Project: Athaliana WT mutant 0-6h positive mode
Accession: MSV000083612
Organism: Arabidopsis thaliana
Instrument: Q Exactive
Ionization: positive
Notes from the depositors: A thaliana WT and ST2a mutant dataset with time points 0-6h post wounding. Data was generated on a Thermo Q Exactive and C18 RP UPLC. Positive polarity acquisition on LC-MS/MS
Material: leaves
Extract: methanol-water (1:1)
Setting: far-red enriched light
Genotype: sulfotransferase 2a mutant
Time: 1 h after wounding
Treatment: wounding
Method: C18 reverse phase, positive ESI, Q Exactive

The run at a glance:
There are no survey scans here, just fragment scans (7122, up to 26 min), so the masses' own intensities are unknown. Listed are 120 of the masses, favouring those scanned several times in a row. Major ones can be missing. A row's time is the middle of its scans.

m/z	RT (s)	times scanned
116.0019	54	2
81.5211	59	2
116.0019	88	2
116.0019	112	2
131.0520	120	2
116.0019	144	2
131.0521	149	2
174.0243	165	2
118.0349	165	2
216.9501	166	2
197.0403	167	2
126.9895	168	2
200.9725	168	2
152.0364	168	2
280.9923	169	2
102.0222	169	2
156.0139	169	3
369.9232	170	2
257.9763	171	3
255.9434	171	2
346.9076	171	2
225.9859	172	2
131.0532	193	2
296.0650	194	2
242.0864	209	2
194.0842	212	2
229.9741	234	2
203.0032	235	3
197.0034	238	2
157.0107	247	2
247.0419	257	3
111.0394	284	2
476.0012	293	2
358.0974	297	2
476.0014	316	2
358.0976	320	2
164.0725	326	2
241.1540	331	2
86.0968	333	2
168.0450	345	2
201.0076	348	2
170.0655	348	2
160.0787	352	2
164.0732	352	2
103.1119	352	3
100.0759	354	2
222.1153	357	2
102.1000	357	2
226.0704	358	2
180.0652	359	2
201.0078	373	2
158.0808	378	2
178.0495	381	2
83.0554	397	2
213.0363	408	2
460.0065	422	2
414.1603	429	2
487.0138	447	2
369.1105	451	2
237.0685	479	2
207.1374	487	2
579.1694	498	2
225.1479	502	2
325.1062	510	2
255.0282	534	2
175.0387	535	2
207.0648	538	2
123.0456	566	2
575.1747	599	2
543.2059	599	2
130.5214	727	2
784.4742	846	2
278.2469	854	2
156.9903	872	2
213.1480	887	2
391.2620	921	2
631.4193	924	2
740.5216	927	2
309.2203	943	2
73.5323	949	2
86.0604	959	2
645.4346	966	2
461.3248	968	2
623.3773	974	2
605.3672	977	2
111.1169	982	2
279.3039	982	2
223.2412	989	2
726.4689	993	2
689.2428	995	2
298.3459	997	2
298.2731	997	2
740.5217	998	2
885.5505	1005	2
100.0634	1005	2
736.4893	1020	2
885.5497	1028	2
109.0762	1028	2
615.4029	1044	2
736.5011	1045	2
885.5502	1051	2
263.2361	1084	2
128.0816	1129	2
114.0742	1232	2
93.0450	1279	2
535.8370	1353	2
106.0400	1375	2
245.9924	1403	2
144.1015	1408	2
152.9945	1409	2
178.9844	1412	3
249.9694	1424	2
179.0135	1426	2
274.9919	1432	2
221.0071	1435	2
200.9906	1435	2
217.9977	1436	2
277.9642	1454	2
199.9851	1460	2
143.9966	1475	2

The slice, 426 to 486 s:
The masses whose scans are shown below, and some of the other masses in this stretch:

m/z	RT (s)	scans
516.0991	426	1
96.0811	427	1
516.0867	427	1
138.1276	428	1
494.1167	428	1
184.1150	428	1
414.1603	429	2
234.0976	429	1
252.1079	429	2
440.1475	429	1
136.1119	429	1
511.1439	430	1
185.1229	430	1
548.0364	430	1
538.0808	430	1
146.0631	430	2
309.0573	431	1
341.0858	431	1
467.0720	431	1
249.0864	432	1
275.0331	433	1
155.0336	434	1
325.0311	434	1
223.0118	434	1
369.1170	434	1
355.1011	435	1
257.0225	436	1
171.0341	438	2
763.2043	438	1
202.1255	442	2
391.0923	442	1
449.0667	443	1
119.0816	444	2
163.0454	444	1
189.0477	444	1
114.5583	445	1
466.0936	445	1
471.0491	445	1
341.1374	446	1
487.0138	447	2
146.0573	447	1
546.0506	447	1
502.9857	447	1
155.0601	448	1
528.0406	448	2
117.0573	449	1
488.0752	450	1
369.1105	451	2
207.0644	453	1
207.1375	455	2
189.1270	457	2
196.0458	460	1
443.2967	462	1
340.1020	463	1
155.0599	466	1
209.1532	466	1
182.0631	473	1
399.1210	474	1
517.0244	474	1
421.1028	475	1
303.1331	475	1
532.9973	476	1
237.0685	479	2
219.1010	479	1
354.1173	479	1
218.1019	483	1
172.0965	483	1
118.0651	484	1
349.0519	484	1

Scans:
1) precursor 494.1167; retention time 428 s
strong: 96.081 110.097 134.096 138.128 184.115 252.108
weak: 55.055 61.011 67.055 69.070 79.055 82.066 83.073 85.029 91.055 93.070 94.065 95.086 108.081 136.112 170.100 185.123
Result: Likely (Methylsulfinyl)octyl glucosinolate, C[S+]([O-])CCCCCCCCC(=NOS(=O)(=O)O)SC1OC(CO)C(O)C(O)C1O or a close isomer (C16H31NO10S3, [M+H]+). Class: Organooxygen compounds.
Chance of each structure for C16H31NO10S3 [M+H]+: (Methylsulfinyl)octyl glucosinolate, C[S+]([O-])CCCCCCCCC(=NOS(=O)(=O)O)SC1OC(CO)C(O)C(O)C1O, p=0.40 | not listed, p=0.60

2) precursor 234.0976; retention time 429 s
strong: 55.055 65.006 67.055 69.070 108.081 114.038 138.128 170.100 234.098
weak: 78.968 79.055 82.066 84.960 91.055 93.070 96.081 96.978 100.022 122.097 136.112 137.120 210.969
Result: Likely 1-isothiocyanato-8-methanesulfinyloctane, C[S+]([O-])CCCCCCCCN=C=S or a close isomer (C10H19NOS2, [M+H]+).
Chance of each structure for C10H19NOS2 [M+H]+: 1-isothiocyanato-8-methanesulfinyloctane, C[S+]([O-])CCCCCCCCN=C=S, p=0.33 | not listed, p=0.67

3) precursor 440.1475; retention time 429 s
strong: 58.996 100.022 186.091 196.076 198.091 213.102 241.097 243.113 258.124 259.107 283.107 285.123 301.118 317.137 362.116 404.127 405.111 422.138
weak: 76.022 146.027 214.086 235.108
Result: C19H26N3O7S+; most likely C19H25N3O7S as [M+H]+. No structure assigned.

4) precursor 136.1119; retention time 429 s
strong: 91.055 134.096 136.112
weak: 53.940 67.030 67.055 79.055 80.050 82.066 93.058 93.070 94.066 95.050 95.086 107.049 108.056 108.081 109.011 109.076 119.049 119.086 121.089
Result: Neutral losses: C2H4 to 108.081, C3H6 to 94.066, C2H7N to 91.055. Composition C9H14N+; not identified further.

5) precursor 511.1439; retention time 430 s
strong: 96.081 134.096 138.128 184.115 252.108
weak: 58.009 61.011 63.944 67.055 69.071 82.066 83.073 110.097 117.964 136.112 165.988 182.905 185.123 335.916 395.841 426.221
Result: Comes out with scan 1, and together they fit one molecule, C16H31NO10S3, as [M+H]+ there and [M+NH4]+ here. Likely (Methylsulfinyl)octyl glucosinolate, C[S+]([O-])CCCCCCCCC(=NOS(=O)(=O)O)SC1OC(CO)C(O)C(O)C1O or a close isomer (C16H31NO10S3, [M+NH4]+). Class: Organooxygen compounds.
Chance of each structure for C16H31NO10S3 [M+NH4]+: (Methylsulfinyl)octyl glucosinolate, C[S+]([O-])CCCCCCCCC(=NOS(=O)(=O)O)SC1OC(CO)C(O)C(O)C1O, p=0.31 | not listed, p=0.69

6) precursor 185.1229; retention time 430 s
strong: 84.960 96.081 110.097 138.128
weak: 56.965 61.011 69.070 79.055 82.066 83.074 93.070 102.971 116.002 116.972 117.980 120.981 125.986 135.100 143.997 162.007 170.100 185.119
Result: Fragments with one fitting formula: 138.128 C9H16N+, 110.097 C7H12N+.

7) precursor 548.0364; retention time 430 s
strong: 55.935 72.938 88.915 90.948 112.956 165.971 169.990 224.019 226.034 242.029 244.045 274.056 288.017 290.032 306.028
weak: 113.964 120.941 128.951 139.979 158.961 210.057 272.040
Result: No annotation.

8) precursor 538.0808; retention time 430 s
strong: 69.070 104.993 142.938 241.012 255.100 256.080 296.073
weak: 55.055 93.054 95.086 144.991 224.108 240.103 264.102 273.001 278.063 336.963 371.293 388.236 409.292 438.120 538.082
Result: Appears at about the same time as scan 1, and together they fit one molecule, C16H31NO10S3, as [M+H]+ there and [M+2Na-H]+ here. Going by this scan only: Fragments with one fitting formula: 95.086 C7H11+, 69.070 C5H9+, 55.055 C4H7+.

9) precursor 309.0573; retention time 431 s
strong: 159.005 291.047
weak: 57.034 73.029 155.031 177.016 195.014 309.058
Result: Neutral losses: C5H8O4 to 177.016. Composition C12H14NaO8+; not identified further.

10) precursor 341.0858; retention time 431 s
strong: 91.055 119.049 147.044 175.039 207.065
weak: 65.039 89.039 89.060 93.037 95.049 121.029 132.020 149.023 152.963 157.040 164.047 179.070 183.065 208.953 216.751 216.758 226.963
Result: Sinapoyl malate, C15H16O9, [M+H]+, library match (level 2). SMILES COc1cc(C=CC(=O)OC(CC(=O)O)C(=O)O)cc(OC)c1O

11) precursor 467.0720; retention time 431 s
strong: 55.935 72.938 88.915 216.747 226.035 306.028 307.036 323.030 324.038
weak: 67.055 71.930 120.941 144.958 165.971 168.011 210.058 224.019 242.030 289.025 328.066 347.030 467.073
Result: Probably not a sample metabolite as such: iron adduct ion, FeC16H24N2O9Na+.

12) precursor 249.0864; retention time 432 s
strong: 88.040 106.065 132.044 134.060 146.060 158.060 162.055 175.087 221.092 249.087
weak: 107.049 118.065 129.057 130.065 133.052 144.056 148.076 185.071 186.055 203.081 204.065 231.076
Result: C12H13N2O4+; most likely C12H12N2O4 as [M+H]+. No structure assigned.

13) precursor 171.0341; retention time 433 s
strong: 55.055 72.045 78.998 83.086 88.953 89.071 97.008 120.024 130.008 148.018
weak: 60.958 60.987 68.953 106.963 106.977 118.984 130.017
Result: Fragments with one fitting formula: 55.055 C4H7+.

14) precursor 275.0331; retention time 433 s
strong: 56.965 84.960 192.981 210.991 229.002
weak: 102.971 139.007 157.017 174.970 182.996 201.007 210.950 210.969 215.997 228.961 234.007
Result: Probably not a sample metabolite as such: calcium adduct ion, CaC11H11N2O4+.

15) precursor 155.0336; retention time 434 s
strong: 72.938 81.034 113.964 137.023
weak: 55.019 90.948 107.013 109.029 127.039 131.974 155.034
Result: Neutral losses: H2O to 137.023, C2H2O3 to 81.034. Tentatively 2,5-dihydroxybenzoic acid, O=C(O)c1cc(O)ccc1O or a related isomer (C7H6O4, [M+H]+). Class: Benzene and substituted derivatives.

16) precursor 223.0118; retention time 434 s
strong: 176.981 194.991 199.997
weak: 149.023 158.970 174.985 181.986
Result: Likely metal adduct ion.

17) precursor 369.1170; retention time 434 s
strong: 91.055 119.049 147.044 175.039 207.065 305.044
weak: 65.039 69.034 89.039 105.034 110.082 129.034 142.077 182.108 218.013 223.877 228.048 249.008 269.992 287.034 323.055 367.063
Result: Composition C17H21O9+; not identified further.
Chance of each structure for C17H22O10 [M+H-H2O]+: COc1cc(C=CC(=O)OC2C(O)C(O)OC(CO)C2O)cc(OC)c1O, p=0.06 | Sinapoylhexoside, COc1cc(C=CC(=O)OC2OC(CO)C(O)C(O)C2O)cc(OC)c1O, p=0.05 | COc1cc(C=CC(=O)OCC2OC(O)C(O)C(O)C2O)cc(OC)c1O, p=0.04 | not listed, p=0.85

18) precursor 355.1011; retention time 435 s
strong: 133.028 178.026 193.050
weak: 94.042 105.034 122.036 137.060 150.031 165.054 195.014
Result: [M+H]+ of Scopolin (C16H18O9); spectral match. o1c(=O)ccc2cc(OC)c(OC3OC(CO)C(O)C(O)C3O)cc12 Ambiguous: Magnolioside (COc1cc2oc(=O)ccc2cc1OC1OC(CO)C(O)C(O)C1O) fits too. Class: Phenylpropanoids and polyketides > Coumarins and derivatives.

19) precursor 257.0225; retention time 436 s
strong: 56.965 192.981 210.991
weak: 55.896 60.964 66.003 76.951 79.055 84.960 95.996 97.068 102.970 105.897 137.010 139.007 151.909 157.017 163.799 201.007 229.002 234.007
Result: Probably not a sample metabolite as such: calcium adduct ion, CaC11H9N2O3+.

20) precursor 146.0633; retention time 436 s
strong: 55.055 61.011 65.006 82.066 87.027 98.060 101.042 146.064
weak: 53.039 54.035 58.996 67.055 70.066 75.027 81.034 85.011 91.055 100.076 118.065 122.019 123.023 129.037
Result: Neutral losses: CH3NO to 101.042, CH4S to 98.060. Tentatively 5-methylsulfinylpentyl nitrile, C[S+]([O-])CCCCC#N (C6H11NOS, [M+H]+). Class: Sulfoxides.
Chance of each structure for C6H11NOS [M+H]+: 5-methylsulfinylpentyl nitrile, C[S+]([O-])CCCCC#N, p=0.66 | not listed, p=0.34

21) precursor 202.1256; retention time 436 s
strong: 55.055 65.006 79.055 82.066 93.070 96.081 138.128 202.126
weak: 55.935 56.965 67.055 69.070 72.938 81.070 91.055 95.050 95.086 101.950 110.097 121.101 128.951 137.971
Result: Formula C10H19NOS, ion [M+H]+. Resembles 9-methanesulfinylnonanenitrile (CS(=O)CCCCCCCCC#N) but not peak for peak; possibly an isomer.

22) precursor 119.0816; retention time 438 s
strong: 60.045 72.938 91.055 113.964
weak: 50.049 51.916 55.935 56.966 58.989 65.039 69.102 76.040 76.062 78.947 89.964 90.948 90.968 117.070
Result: Tentative composition C4H11N2O2+. Much of the strong signal is not assigned to this ion.

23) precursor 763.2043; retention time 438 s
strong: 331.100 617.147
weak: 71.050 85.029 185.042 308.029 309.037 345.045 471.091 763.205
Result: Composition C33H40NaO19+; not identified further.

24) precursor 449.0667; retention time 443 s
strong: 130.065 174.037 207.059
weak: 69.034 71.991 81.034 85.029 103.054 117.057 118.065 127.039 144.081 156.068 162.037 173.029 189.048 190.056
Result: [M+H]+ of Indolylmethyl glucosinolate (C16H20N2O9S2); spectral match. O=S(=O)(O)ON=C(Cc1c[nH]c2ccccc12)SC1OC(CO)C(O)C(O)C1O

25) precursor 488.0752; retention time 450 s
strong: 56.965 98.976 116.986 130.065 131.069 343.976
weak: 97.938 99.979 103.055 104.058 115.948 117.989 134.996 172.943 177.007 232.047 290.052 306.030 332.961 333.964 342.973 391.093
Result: Tentative composition C16H23N3NaO9S2+. This ion alone may not settle the call.

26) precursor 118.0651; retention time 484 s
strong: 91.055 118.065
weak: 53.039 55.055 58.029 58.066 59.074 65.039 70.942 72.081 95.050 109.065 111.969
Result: Neutral losses: HCN to 91.055. Composition C8H8N+; not identified further. This ion alone may not settle the call.

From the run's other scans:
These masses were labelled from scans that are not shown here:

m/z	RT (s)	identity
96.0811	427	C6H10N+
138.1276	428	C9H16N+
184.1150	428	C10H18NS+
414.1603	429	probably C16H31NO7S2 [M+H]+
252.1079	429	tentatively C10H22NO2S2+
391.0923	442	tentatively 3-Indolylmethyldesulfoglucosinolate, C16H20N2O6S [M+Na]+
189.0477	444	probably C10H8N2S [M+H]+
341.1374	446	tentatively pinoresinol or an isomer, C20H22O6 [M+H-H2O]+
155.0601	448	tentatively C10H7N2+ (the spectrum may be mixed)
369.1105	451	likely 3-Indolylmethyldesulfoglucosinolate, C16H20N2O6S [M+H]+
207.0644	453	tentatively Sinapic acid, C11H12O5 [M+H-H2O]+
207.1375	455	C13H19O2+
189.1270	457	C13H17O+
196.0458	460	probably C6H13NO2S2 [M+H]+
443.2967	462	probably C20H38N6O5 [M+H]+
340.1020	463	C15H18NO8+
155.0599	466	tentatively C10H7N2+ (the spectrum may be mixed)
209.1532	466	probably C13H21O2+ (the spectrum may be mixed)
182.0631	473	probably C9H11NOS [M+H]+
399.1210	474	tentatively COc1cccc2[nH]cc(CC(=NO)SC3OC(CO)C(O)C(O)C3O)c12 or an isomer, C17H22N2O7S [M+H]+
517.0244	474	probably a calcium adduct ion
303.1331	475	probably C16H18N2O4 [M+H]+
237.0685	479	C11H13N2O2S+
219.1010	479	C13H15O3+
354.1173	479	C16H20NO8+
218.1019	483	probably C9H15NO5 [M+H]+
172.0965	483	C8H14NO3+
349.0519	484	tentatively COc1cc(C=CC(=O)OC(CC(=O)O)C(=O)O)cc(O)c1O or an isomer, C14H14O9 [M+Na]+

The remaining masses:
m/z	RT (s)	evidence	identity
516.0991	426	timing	probably [M+Na]+ of the molecule that gives 494.1167 (likely (Methylsulfinyl)octyl glucosinolate or an isomer)
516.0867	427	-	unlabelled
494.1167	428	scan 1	likely (Methylsulfinyl)octyl glucosinolate or an isomer, C16H31NO10S3 [M+H]+
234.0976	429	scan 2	likely 1-isothiocyanato-8-methanesulfinyloctane or an isomer, C10H19NOS2 [M+H]+
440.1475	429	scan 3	probably C19H25N3O7S [M+H]+
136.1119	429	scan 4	probably C9H14N+
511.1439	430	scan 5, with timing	probably [M+NH4]+ of the molecule that gives 494.1167 (likely (Methylsulfinyl)octyl glucosinolate or an isomer)
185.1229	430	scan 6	unlabelled
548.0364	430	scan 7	unlabelled
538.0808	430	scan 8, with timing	probably [M+2Na-H]+ of the molecule that gives 494.1167 (likely (Methylsulfinyl)octyl glucosinolate or an isomer)
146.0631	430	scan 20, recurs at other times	tentatively 5-methylsulfinylpentyl nitrile, C6H11NOS [M+H]+ (perhaps background, or a peak's tail)
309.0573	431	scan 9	probably C12H14NaO8+
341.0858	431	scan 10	putatively Sinapoyl malate, C15H16O9 [M+H]+
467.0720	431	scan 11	probably an iron adduct ion
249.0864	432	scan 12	probably C12H12N2O4 [M+H]+
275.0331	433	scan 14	probably a calcium adduct ion
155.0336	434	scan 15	tentatively 2,5-dihydroxybenzoic acid or an isomer, C7H6O4 [M+H]+
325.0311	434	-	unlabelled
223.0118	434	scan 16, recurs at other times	probably a metal adduct ion (perhaps background, or a peak's tail)
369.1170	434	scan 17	C17H21O9+
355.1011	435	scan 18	putatively Scopolin or an isomer, C16H18O9 [M+H]+
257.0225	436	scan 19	probably a calcium adduct ion
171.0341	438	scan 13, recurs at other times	unlabelled (perhaps background, or a peak's tail)
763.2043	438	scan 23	probably C33H40NaO19+
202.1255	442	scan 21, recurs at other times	tentatively 9-methanesulfinylnonanenitrile or an isomer, C10H19NOS [M+H]+ (perhaps background, or a peak's tail)
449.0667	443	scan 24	putatively Indolylmethyl glucosinolate, C16H20N2O9S2 [M+H]+
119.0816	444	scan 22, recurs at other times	tentatively C4H11N2O2+ (the spectrum may be mixed) (perhaps background, or a peak's tail)
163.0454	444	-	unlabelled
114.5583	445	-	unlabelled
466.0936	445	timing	probably [M+NH4]+ of the molecule that gives 449.0667 (putatively Indolylmethyl glucosinolate)
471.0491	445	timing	probably [M+Na]+ of the molecule that gives 449.0667 (putatively Indolylmethyl glucosinolate)
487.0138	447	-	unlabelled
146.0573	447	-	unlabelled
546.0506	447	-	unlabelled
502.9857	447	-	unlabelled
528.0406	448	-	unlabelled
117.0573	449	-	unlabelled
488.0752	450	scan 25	tentatively C16H23N3NaO9S2+
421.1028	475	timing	probably [M+Na]+ of the molecule that gives 399.1210 (C17H22N2O7S)
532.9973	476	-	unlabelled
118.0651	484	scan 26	probably C8H8N+

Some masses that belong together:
- At 428 s, 4 masses probably come from one molecule, likely (Methylsulfinyl)octyl glucosinolate or an isomer (C16H31NO10S3): 494.1167 [M+H]+, 516.0991 [M+Na]+, 511.1439 [M+NH4]+ and 538.0808 [M+2Na-H]+.
- At 443 s, 3 masses probably come from one molecule, putatively Indolylmethyl glucosinolate (C16H20N2O9S2): 449.0667 [M+H]+, 471.0491 [M+Na]+ and 466.0936 [M+NH4]+.
- At 474 s, 2 masses probably come from one molecule, tentatively COc1cccc2[nH]cc(CC(=NO)SC3OC(CO)C(O)C(O)C3O)c12 or an isomer (C17H22N2O7S): 399.1210 [M+H]+ and 421.1028 [M+Na]+.